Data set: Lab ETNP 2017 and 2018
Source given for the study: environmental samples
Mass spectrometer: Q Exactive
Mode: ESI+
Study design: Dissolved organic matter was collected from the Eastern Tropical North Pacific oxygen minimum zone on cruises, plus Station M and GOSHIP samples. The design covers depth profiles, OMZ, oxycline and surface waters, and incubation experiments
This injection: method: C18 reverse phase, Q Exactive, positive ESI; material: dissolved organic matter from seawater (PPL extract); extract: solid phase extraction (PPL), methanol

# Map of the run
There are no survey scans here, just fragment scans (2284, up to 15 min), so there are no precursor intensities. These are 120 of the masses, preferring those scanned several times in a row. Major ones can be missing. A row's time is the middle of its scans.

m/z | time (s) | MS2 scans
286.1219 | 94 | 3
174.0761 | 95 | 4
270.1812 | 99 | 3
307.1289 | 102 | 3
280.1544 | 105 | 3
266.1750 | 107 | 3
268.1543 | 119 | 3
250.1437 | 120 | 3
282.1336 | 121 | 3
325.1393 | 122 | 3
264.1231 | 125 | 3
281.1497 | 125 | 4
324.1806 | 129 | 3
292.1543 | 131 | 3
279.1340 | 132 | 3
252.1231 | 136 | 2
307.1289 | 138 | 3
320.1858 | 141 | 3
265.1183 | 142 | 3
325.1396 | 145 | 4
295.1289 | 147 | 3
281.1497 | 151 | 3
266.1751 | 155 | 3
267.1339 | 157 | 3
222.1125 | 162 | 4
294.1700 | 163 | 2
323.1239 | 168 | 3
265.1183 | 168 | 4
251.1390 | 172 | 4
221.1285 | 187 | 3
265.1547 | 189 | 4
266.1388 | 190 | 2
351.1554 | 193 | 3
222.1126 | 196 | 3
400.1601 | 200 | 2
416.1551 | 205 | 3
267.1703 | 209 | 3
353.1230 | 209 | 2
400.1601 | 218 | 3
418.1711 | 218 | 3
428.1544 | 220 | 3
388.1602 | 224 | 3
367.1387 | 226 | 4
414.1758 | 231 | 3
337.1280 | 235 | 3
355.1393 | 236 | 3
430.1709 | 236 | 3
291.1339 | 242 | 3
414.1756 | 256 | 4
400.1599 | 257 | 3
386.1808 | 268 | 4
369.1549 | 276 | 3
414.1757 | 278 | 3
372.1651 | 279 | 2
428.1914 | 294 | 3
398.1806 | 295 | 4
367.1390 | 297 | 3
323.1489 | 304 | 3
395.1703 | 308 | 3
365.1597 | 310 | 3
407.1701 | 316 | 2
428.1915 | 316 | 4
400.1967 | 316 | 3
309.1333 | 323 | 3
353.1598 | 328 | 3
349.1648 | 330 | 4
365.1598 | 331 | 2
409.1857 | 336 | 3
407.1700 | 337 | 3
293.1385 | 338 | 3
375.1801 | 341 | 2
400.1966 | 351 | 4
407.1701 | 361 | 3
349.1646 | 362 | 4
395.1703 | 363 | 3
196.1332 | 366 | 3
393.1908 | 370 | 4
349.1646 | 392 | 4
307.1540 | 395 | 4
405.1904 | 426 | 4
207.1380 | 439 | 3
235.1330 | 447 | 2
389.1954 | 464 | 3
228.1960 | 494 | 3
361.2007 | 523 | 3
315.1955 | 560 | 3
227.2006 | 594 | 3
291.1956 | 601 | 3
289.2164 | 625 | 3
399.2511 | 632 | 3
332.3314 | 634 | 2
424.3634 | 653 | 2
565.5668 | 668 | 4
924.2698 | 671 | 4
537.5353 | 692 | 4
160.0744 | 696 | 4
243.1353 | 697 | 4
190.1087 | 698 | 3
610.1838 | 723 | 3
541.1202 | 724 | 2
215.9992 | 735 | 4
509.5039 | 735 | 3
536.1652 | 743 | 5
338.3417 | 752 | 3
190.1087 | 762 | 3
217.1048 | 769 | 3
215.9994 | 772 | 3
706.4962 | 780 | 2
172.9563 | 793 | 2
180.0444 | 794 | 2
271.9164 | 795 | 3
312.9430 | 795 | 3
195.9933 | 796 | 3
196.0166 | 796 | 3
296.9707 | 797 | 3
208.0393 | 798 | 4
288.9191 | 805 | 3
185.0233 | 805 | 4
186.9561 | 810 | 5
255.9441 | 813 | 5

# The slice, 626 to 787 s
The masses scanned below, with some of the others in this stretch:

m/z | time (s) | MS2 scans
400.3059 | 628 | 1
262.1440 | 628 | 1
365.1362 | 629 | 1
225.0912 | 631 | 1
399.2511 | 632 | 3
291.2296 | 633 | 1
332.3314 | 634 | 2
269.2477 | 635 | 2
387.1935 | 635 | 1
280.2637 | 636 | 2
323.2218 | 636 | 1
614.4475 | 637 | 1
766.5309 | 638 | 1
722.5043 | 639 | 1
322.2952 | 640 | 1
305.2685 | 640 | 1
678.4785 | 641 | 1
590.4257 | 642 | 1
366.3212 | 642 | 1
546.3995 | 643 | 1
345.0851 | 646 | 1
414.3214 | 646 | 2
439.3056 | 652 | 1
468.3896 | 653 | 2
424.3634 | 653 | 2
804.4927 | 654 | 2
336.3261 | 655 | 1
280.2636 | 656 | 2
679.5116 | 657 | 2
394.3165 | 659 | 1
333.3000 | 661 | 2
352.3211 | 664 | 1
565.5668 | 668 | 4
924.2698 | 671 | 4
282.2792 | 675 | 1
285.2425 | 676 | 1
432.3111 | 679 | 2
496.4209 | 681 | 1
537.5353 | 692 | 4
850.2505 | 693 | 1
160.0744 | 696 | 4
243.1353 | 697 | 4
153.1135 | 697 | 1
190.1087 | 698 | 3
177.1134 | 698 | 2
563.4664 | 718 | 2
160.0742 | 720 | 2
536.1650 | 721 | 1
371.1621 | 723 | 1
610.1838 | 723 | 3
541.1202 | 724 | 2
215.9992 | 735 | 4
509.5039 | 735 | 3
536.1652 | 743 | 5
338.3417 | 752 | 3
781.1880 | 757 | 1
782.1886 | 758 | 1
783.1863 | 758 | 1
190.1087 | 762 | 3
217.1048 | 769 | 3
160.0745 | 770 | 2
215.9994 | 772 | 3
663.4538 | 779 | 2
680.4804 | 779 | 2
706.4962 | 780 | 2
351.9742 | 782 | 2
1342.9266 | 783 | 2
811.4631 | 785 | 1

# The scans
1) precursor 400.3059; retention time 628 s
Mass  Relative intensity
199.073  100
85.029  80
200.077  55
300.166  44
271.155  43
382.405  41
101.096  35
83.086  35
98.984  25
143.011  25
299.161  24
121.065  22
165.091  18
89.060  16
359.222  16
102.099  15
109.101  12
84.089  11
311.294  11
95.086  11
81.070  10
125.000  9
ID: C22H42NO5+; most likely C22H38O5 as [M+NH4]+. No structure assigned. Some main peaks are unassigned, so the spectrum may be mixed.

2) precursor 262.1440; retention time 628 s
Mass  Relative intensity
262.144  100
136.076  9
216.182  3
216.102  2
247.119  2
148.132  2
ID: C15H20NO3+; most likely C15H19NO3 as [M+H]+. No structure assigned.
Assigned peaks:
  136.076 = C8H10NO+ (C7H10O2 lost)
  216.102 = C13H14NO2+ (C2H6O lost)
  262.144 = C15H20NO3+ precursor

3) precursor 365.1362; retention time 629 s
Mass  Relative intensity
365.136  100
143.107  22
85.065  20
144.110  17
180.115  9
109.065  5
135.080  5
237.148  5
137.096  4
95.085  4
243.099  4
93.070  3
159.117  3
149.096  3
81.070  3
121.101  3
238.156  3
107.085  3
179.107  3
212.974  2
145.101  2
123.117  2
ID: Ion formula probably C20H22NaO5+. This scan alone may not settle the call.
Assigned peaks:
  81.070 = C6H9+
  85.065 = C5H9O+
  93.070 = C7H9+
  95.085 = C7H11+
  107.085 = C8H11+
  109.065 = C7H9O+
  123.117 = C9H15+
  135.080 = C9H11O+
  137.096 = C9H13O+
  143.107 = C8H15O2+
  149.096 = C10H13O+
  159.117 = C12H15+
  179.107 = C11H15O2+ (C9H7NaO3 lost)
  180.115 = C11H16O2+•
  243.099 = C13H16NaO3+ (C7H6O2 lost)
  365.136 = C20H22NaO5+ precursor

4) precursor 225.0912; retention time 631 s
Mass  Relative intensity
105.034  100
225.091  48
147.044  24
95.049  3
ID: [M+H]+ of C15H12O2, probably Dibenzoylmethane, O=C(CC(=O)c1ccccc1)c1ccccc1.
Assigned peaks:
  105.034 = C7H5O+ benzoyl
  147.044 = C9H7O2+ (C6H6 lost)
  225.091 = C15H13O2+ precursor
Possible structures for C15H12O2 [M+H]+ (probability):
  Dibenzoylmethane, O=C(CC(=O)c1ccccc1)c1ccccc1, p=77%
  none of these, p=23%

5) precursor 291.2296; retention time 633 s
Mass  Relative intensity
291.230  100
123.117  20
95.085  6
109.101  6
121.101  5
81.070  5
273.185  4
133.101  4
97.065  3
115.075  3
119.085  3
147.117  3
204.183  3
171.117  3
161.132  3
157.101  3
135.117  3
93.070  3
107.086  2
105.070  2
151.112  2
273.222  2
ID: C17H32NaO2+; most likely C17H32O2 as [M+Na]+. No structure assigned. This ion alone may not settle the call.
Assigned peaks:
  81.070 = C6H9+
  93.070 = C7H9+
  95.085 = C7H11+ (C10H21NaO2 lost)
  97.065 = C6H9O+ (C11H23NaO lost)
  105.070 = C8H9+
  107.086 = C8H11+
  109.101 = C8H13+ (C9H19NaO2 lost)
  115.075 = C6H11O2+ (C11H21Na lost)
  119.085 = C9H11+
  123.117 = C9H15+ (C8H17NaO2 lost)
  135.117 = C10H15+
  147.117 = C11H15+
  151.112 = C10H15O+
  291.230 = C17H32NaO2+ precursor

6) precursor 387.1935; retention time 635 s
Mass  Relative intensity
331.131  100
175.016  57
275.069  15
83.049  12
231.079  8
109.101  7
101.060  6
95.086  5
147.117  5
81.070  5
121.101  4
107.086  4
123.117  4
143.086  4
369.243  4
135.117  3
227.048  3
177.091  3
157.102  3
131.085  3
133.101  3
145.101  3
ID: Ion formula probably C21H27N2O5+.

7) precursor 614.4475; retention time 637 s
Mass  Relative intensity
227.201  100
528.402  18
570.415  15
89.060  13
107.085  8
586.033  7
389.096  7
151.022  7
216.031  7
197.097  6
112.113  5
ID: [M+NH4]+ of C30H60O11; a weak lead is CCCCCCCCCCCC(=O)OCCOCCOCCOCCOCCOCCOCCOCCOCCO or something close to it. Class: Fatty Acyls.
Assigned peaks:
  89.060 = C4H9O2+
  107.085 = C8H11+
  197.097 = C14H13O+
  227.201 = C14H27O2+

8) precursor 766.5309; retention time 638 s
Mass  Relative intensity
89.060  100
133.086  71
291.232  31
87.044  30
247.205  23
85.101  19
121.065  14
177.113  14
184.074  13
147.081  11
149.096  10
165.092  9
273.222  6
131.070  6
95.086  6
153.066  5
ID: [M+NH4]+ of C39H72O13; a weak lead is CCCCCCCCCc1ccc(OCCOCCOCCOCCOCCOCCOCCOCCOCCOCCOCCOCCO)cc1 or something close to it.
Assigned peaks:
  85.101 = C6H13+
  87.044 = C4H7O2+
  89.060 = C4H9O2+
  95.086 = C7H11+
  121.065 = C8H9O+
  131.070 = C6H11O3+
  147.081 = C10H11O+
  149.096 = C10H13O+
  165.092 = C10H13O2+
  177.113 = C8H17O4+
  247.205 = C17H27O+
  273.222 = C19H29O+
  291.232 = C19H31O2+
Possible structures for C39H72O13 [M+NH4]+ (probability):
  CCCCCCCCCc1ccc(OCCOCCOCCOCCOCCOCCOCCOCCOCCOCCOCCOCCO)cc1, p=33%
  CCCCCCC(C)(C)c1ccc(OCCOCCOCCOCCOCCOCCOCCOCCOCCOCCOCCOCCO)cc1, p=4%
  none of these, p=63%

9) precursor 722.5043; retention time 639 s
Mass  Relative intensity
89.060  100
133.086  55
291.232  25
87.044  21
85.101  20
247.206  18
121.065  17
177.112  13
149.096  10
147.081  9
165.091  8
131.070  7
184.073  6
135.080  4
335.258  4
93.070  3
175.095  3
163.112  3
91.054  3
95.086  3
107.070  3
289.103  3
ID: [M+NH4]+ of C37H68O12; a weak lead is CCCCCCCCCc1ccc(OCCOCCOCCOCCOCCOCCOCCOCCOCCOCCOCCO)cc1 or something close to it. Class: Phenol ethers.
Assigned peaks:
  85.101 = C6H13+
  87.044 = C4H7O2+
  89.060 = C4H9O2+
  121.065 = C8H9O+
  131.070 = C6H11O3+
  135.080 = C9H11O+
  147.081 = C10H11O+
  149.096 = C10H13O+
  165.091 = C10H13O2+
  177.112 = C8H17O4+
  247.206 = C17H27O+
  291.232 = C19H31O2+
Possible structures for C37H68O12 [M+NH4]+ (probability):
  CCCCCCCCCc1ccc(OCCOCCOCCOCCOCCOCCOCCOCCOCCOCCOCCO)cc1, p=37%
  CCCCCCC(C)(C)c1ccc(OCCOCCOCCOCCOCCOCCOCCOCCOCCOCCOCCO)cc1, p=11%
  CCC(C)CCC(CC)c1ccc(OCCOCCOCCOCCOCCOCCOCCOCCOCCOCCOCCO)cc1, p=6%
  none of these, p=46%

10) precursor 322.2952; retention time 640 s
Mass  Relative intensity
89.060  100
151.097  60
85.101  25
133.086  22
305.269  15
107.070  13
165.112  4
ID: [M+NH4]+ of C17H36O4; a weak lead is 2-[2-(2-undecoxyethoxy)ethoxy]ethanol, CCCCCCCCCCCOCCOCCOCCO or something close to it. Class: Organooxygen compounds.
Assigned peaks:
  85.101 = C6H13+
  107.070 = C4H11O3+
  151.097 = C6H15O4+ (C11H25N lost)
  305.269 = C17H37O4+ (NH3 lost)

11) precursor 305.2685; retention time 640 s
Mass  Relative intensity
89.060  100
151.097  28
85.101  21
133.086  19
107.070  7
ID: Comes out with scan 10, and together they fit one molecule, C17H36O4, as [M+NH4]+ there and [M+H]+ here. [M+H]+ of C17H36O4; probably 2-[2-(2-undecoxyethoxy)ethoxy]ethanol, CCCCCCCCCCCOCCOCCOCCO or a near isomer. Class: Organooxygen compounds.
Assigned peaks:
  85.101 = C6H13+
  107.070 = C4H11O3+ (C13H26O lost)
  151.097 = C6H15O4+ (C11H22 lost)

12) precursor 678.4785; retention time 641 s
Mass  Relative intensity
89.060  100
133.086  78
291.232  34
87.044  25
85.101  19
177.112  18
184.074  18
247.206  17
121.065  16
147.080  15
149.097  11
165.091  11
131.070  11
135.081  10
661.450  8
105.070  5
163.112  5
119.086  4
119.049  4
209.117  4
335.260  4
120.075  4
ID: [M+NH4]+ of C35H64O11; a weak lead is CCCCCCCCCc1ccc(OCCOCCOCCOCCOCCOCCOCCOCCOCCOCCO)cc1 or something close to it.
Assigned peaks:
  85.101 = C6H13+
  87.044 = C4H7O2+
  89.060 = C4H9O2+
  105.070 = C8H9+
  119.049 = C8H7O+
  119.086 = C9H11+
  121.065 = C8H9O+
  131.070 = C6H11O3+
  135.081 = C9H11O+
  147.080 = C10H11O+
  149.097 = C10H13O+
  163.112 = C11H15O+
  165.091 = C10H13O2+
  177.112 = C8H17O4+
  247.206 = C17H27O+
  291.232 = C19H31O2+
  661.450 = C35H65O11+ (NH3 lost)
Possible structures for C35H64O11 [M+NH4]+ (probability):
  CCCCCCCCCc1ccc(OCCOCCOCCOCCOCCOCCOCCOCCOCCOCCO)cc1, p=18%
  CCCCCCC(C)(C)c1ccc(OCCOCCOCCOCCOCCOCCOCCOCCOCCOCCO)cc1, p=14%
  CC(C)CC(C)CC(C)c1ccc(OCCOCCOCCOCCOCCOCCOCCOCCOCCOCCO)cc1, p=6%
  none of these, p=62%

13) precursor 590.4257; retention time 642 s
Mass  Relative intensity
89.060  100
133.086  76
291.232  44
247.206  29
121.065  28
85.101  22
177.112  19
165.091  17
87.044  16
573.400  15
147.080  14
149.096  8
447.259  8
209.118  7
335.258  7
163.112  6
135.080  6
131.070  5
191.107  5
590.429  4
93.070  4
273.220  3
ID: [M+NH4]+ of C31H56O9; a weak lead is CCCCCCCCCc1ccc(OCCOCCOCCOCCOCCOCCOCCOCCO)cc1 or something close to it. Class: Phenol ethers.
Assigned peaks:
  85.101 = C6H13+
  87.044 = C4H7O2+
  121.065 = C8H9O+
  131.070 = C6H11O3+
  135.080 = C9H11O+
  147.080 = C10H11O+
  149.096 = C10H13O+
  163.112 = C11H15O+
  165.091 = C10H13O2+
  191.107 = C12H15O2+
  209.118 = C12H17O3+
  247.206 = C17H27O+
  291.232 = C19H31O2+
  447.259 = C22H39O9+ (C9H21N lost)
  573.400 = C31H57O9+ (NH3 lost)
  590.429 = C31H60NO9+ precursor
Possible structures for C31H56O9 [M+NH4]+ (probability):
  CCCCCCCCCc1ccc(OCCOCCOCCOCCOCCOCCOCCOCCO)cc1, p=30%
  CCCCCCC(C)(C)c1ccc(OCCOCCOCCOCCOCCOCCOCCOCCO)cc1, p=20%
  none of these, p=50%

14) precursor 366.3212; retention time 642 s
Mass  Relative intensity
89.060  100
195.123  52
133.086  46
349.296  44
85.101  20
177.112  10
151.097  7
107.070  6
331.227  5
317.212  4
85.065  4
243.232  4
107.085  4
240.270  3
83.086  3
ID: [M+NH4]+ of C19H40O5; a weak lead is 2-[2-[2-(2-undecoxyethoxy)ethoxy]ethoxy]ethanol, CCCCCCCCCCCOCCOCCOCCOCCO or something close to it. Class: Organooxygen compounds.
Assigned peaks:
  85.065 = C5H9O+
  85.101 = C6H13+
  107.070 = C4H11O3+
  151.097 = C6H15O4+
  195.123 = C8H19O5+ (C11H25N lost)
  349.296 = C19H41O5+ (NH3 lost)
Possible structures for C19H40O5 [M+NH4]+ (probability):
  2-[2-[2-(2-undecoxyethoxy)ethoxy]ethoxy]ethanol, CCCCCCCCCCCOCCOCCOCCOCCO, p=27%
  none of these, p=73%

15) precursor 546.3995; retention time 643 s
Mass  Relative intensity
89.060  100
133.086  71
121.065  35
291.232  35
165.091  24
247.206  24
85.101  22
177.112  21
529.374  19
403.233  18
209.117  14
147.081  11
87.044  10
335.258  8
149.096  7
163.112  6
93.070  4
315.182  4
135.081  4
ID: [M+NH4]+ of C29H52O8; a weak lead is CCCCCCCCCc1ccc(OCCOCCOCCOCCOCCOCCOCCO)cc1 or something close to it. Class: Benzene and substituted derivatives.
Assigned peaks:
  85.101 = C6H13+
  87.044 = C4H7O2+
  93.070 = C7H9+
  121.065 = C8H9O+
  147.081 = C10H11O+
  149.096 = C10H13O+
  163.112 = C11H15O+
  165.091 = C10H13O2+
  209.117 = C12H17O3+
  247.206 = C17H27O+
  291.232 = C19H31O2+
  403.233 = C20H35O8+ (C9H21N lost)
  529.374 = C29H53O8+ (NH3 lost)
Possible structures for C29H52O8 [M+NH4]+ (probability):
  CCCCCCCCCc1ccc(OCCOCCOCCOCCOCCOCCOCCO)cc1, p=22%
  CCCCCCC(C)(C)c1ccc(OCCOCCOCCOCCOCCOCCOCCO)cc1, p=18%
  none of these, p=60%

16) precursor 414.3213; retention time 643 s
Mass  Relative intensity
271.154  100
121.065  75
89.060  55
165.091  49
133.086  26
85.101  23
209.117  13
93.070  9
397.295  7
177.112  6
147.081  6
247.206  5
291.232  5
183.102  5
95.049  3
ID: C23H44NO5+; most likely C23H40O5 as [M+NH4]+. No structure assigned.
Assigned peaks:
  85.101 = C6H13+
  93.070 = C7H9+
  121.065 = C8H9O+
  147.081 = C10H11O+
  165.091 = C10H13O2+
  183.102 = C10H15O3+
  209.117 = C12H17O3+
  271.154 = C14H23O5+ (C9H21N lost)
  397.295 = C23H41O5+ (NH3 lost)

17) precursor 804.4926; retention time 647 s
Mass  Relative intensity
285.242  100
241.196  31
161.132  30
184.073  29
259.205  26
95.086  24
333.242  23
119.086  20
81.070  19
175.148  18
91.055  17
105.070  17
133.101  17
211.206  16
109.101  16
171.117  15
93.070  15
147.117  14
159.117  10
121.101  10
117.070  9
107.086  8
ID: Ion formula probably C44H70NO12+. This scan alone may not settle the call.
Assigned peaks:
  81.070 = C6H9+
  91.055 = C7H7+
  93.070 = C7H9+
  95.086 = C7H11+
  105.070 = C8H9+
  107.086 = C8H11+
  109.101 = C8H13+
  117.070 = C9H9+
  119.086 = C9H11+
  147.117 = C11H15+
  159.117 = C12H15+
  161.132 = C12H17+
  171.117 = C13H15+
  175.148 = C13H19+
  211.206 = C14H27O+
  241.196 = C18H25+
  259.205 = C18H27O+
  285.242 = C17H33O3+
  333.242 = C21H33O3+

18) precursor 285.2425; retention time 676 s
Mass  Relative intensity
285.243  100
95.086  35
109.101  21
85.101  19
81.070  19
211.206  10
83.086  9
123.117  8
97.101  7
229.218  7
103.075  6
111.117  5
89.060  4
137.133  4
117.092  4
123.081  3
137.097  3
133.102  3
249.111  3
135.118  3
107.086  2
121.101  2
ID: A weak lead: MG 14:0, C17H34O4, [M+H-H2O]+.
Assigned peaks:
  81.070 = C6H9+
  83.086 = C6H11+
  85.101 = C6H13+
  95.086 = C7H11+ (C10H22O3 lost)
  97.101 = C7H13+ (C10H20O3 lost)
  103.075 = C5H11O2+ (C12H22O lost)
  107.086 = C8H11+
  109.101 = C8H13+ (C9H20O3 lost)
  111.117 = C8H15+ (C9H18O3 lost)
  117.092 = C6H13O2+ (C11H20O lost)
  123.081 = C8H11O+
  123.117 = C9H15+ (C8H18O3 lost)
  135.118 = C10H15+
  137.097 = C9H13O+
  137.133 = C10H17+ (C7H16O3 lost)
  211.206 = C14H27O+ (C3H6O2 lost)
  285.243 = C17H33O3+ precursor

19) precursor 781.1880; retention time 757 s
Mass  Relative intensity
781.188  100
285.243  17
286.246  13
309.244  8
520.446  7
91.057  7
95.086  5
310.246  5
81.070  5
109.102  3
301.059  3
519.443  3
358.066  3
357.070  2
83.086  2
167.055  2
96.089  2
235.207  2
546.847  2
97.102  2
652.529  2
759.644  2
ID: Small ions: 109.102 C8H13+, 95.086 C7H11+, 83.086 C6H11+, 81.070 C6H9+.

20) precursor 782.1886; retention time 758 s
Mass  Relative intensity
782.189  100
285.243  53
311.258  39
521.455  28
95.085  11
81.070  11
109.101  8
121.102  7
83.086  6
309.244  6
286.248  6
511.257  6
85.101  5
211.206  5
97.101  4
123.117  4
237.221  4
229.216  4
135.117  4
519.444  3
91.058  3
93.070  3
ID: Small ions: 135.117 C10H15+, 123.117 C9H15+, 109.101 C8H13+, 97.101 C7H13+, 95.085 C7H11+, 93.070 C7H9+, 85.101 C6H13+, 83.086 C6H11+, 81.070 C6H9+.

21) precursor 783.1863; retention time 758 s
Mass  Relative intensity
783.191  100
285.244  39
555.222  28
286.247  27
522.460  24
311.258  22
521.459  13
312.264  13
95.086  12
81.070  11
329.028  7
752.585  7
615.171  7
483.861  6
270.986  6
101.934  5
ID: Small ions: 95.086 C7H11+, 81.070 C6H9+.

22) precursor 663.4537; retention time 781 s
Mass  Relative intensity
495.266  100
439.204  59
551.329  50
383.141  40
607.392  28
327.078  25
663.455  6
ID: Tris(2,4-di-tert-butylphenyl)phosphate, C42H63O4P, [M+H]+, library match (level 2). SMILES CC(C)(C)c1ccc(OP(=O)(Oc2ccc(C(C)(C)C)cc2C(C)(C)C)Oc2ccc(C(C)(C)C)cc2C(C)(C)C)c(C(C)(C)C)c1. Class: Organic phosphoric acids and derivatives.
Assigned peaks:
  383.141 = C22H24O4P+
  439.204 = C26H32O4P+
  495.266 = C30H40O4P+ (C12H24 lost)
  551.329 = C34H48O4P+ (C8H16 lost)
  607.392 = C38H56O4P+ (C4H8 lost)
  663.455 = C42H64O4P+ precursor

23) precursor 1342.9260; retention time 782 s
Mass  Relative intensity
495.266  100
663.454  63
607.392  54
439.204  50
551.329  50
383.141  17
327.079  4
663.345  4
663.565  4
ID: Elutes with scan 22, and together they fit one molecule, C42H63O4P, as [M+H]+ there and [2M+NH4]+ here. [2M+NH4]+ of C42H63O4P, probably Tris(2,4-di-tert-butylphenyl)phosphate, CC(C)(C)c1ccc(OP(=O)(Oc2ccc(C(C)(C)C)cc2C(C)(C)C)Oc2ccc(C(C)(C)C)cc2C(C)(C)C)c(C(C)(C)C)c1. This ion alone may not settle the call.
Assigned peaks:
  327.079 = C18H16O4P+
  383.141 = C22H24O4P+
  439.204 = C26H32O4P+
  495.266 = C30H40O4P+

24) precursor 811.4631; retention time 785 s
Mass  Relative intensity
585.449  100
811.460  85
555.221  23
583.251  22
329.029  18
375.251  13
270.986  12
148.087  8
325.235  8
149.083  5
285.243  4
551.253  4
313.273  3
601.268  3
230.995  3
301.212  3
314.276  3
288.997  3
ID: Small ions: 149.083 C7H9N4+, 148.087 C8H10N3+.

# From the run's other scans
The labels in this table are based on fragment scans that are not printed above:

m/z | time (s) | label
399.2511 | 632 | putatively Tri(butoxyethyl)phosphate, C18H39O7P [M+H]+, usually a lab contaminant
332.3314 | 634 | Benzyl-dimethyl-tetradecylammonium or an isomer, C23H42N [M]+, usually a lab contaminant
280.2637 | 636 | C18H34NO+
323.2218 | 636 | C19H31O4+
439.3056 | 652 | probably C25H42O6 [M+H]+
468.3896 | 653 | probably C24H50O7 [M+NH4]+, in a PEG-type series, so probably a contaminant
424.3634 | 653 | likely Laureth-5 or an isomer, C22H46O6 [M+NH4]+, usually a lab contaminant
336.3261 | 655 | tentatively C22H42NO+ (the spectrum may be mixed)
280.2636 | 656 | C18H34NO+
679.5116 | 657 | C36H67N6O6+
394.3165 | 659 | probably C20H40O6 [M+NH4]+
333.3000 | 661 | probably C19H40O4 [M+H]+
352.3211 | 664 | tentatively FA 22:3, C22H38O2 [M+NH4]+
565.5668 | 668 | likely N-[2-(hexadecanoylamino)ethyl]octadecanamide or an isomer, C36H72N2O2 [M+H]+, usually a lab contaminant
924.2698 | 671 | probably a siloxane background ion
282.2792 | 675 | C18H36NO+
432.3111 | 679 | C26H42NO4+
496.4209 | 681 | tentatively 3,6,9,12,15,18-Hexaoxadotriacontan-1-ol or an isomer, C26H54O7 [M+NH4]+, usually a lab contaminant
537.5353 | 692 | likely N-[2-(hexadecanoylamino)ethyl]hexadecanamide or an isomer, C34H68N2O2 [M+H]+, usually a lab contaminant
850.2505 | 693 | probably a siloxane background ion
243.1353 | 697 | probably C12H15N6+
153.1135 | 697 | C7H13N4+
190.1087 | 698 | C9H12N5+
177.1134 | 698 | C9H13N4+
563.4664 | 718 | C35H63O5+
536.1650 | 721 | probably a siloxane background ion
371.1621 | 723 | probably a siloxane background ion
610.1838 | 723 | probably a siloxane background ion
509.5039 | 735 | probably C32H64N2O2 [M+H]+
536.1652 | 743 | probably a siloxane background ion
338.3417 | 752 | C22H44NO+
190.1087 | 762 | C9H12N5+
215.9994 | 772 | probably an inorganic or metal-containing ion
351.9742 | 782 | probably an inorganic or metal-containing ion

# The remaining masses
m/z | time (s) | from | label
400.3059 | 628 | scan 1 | probably C22H38O5 [M+NH4]+ (the spectrum may be mixed)
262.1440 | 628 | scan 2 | probably C15H19NO3 [M+H]+
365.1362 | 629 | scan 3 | tentatively C20H22NaO5+
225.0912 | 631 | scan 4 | likely Dibenzoylmethane, C15H12O2 [M+H]+
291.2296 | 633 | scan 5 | probably C17H32O2 [M+Na]+
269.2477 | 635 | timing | probably [M+H]+ of the molecule that gives 291.2296 (C17H32O2)
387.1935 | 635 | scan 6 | tentatively C21H27N2O5+
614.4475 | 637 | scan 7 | tentatively CCCCCCCCCCCC(=O)OCCOCCOCCOCCOCCOCCOCCOCCOCCO or an isomer, C30H60O11 [M+NH4]+, usually a lab contaminant
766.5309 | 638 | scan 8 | tentatively CCCCCCCCCc1ccc(OCCOCCOCCOCCOCCOCCOCCOCCOCCOCCOCCOCCO)cc1 or an isomer, C39H72O13 [M+NH4]+, usually a lab contaminant
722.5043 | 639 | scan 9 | tentatively CCCCCCCCCc1ccc(OCCOCCOCCOCCOCCOCCOCCOCCOCCOCCOCCO)cc1 or an isomer, C37H68O12 [M+NH4]+, usually a lab contaminant
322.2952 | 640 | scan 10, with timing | probably [M+NH4]+ of the molecule that gives 305.2685 (likely 2-[2-(2-undecoxyethoxy)ethoxy]ethanol or an isomer), usually a lab contaminant
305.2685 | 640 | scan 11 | likely 2-[2-(2-undecoxyethoxy)ethoxy]ethanol or an isomer, C17H36O4 [M+H]+, usually a lab contaminant
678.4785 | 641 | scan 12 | tentatively CCCCCCCCCc1ccc(OCCOCCOCCOCCOCCOCCOCCOCCOCCOCCO)cc1 or an isomer, C35H64O11 [M+NH4]+, usually a lab contaminant
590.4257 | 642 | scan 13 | tentatively CCCCCCCCCc1ccc(OCCOCCOCCOCCOCCOCCOCCOCCO)cc1 or an isomer, C31H56O9 [M+NH4]+, usually a lab contaminant
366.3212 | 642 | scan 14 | tentatively 2-[2-[2-(2-undecoxyethoxy)ethoxy]ethoxy]ethanol or an isomer, C19H40O5 [M+NH4]+, usually a lab contaminant
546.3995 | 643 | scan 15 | tentatively CCCCCCCCCc1ccc(OCCOCCOCCOCCOCCOCCOCCO)cc1 or an isomer, C29H52O8 [M+NH4]+, usually a lab contaminant
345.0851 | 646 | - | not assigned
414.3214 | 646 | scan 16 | probably C23H40O5 [M+NH4]+, in a PEG-type series, so probably a contaminant
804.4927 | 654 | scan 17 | tentatively C44H70NO12+
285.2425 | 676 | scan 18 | tentatively MG 14:0, C17H34O4 [M+H-H2O]+
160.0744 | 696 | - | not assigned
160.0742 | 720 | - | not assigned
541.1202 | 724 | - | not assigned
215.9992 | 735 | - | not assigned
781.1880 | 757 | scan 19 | not assigned
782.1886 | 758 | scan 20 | not assigned
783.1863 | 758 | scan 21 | not assigned
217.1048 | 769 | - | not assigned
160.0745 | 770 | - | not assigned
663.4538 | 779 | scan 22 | putatively Tris(2,4-di-tert-butylphenyl)phosphate, C42H63O4P [M+H]+, usually a lab contaminant
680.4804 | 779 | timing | probably [M+NH4]+ of the molecule that gives 663.4538 (putatively Tris(2,4-di-tert-butylphenyl)phosphate), usually a lab contaminant
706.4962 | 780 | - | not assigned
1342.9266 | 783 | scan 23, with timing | probably [2M+NH4]+ of the molecule that gives 663.4538 (putatively Tris(2,4-di-tert-butylphenyl)phosphate), usually a lab contaminant
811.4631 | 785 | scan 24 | not assigned

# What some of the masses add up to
- At 633 s, 2 masses probably come from one molecule, C17H32O2: 291.2296 [M+Na]+ and 269.2477 [M+H]+.
- At 640 s, 2 masses probably come from one molecule, likely 2-[2-(2-undecoxyethoxy)ethoxy]ethanol or an isomer (C17H36O4), usually a lab contaminant: 305.2685 [M+H]+ and 322.2952 [M+NH4]+.
- At 779 s, 3 masses probably come from one molecule, putatively Tris(2,4-di-tert-butylphenyl)phosphate (C42H63O4P), usually a lab contaminant: 663.4538 [M+H]+, 680.4804 [M+NH4]+ and 1342.9266 [2M+NH4]+.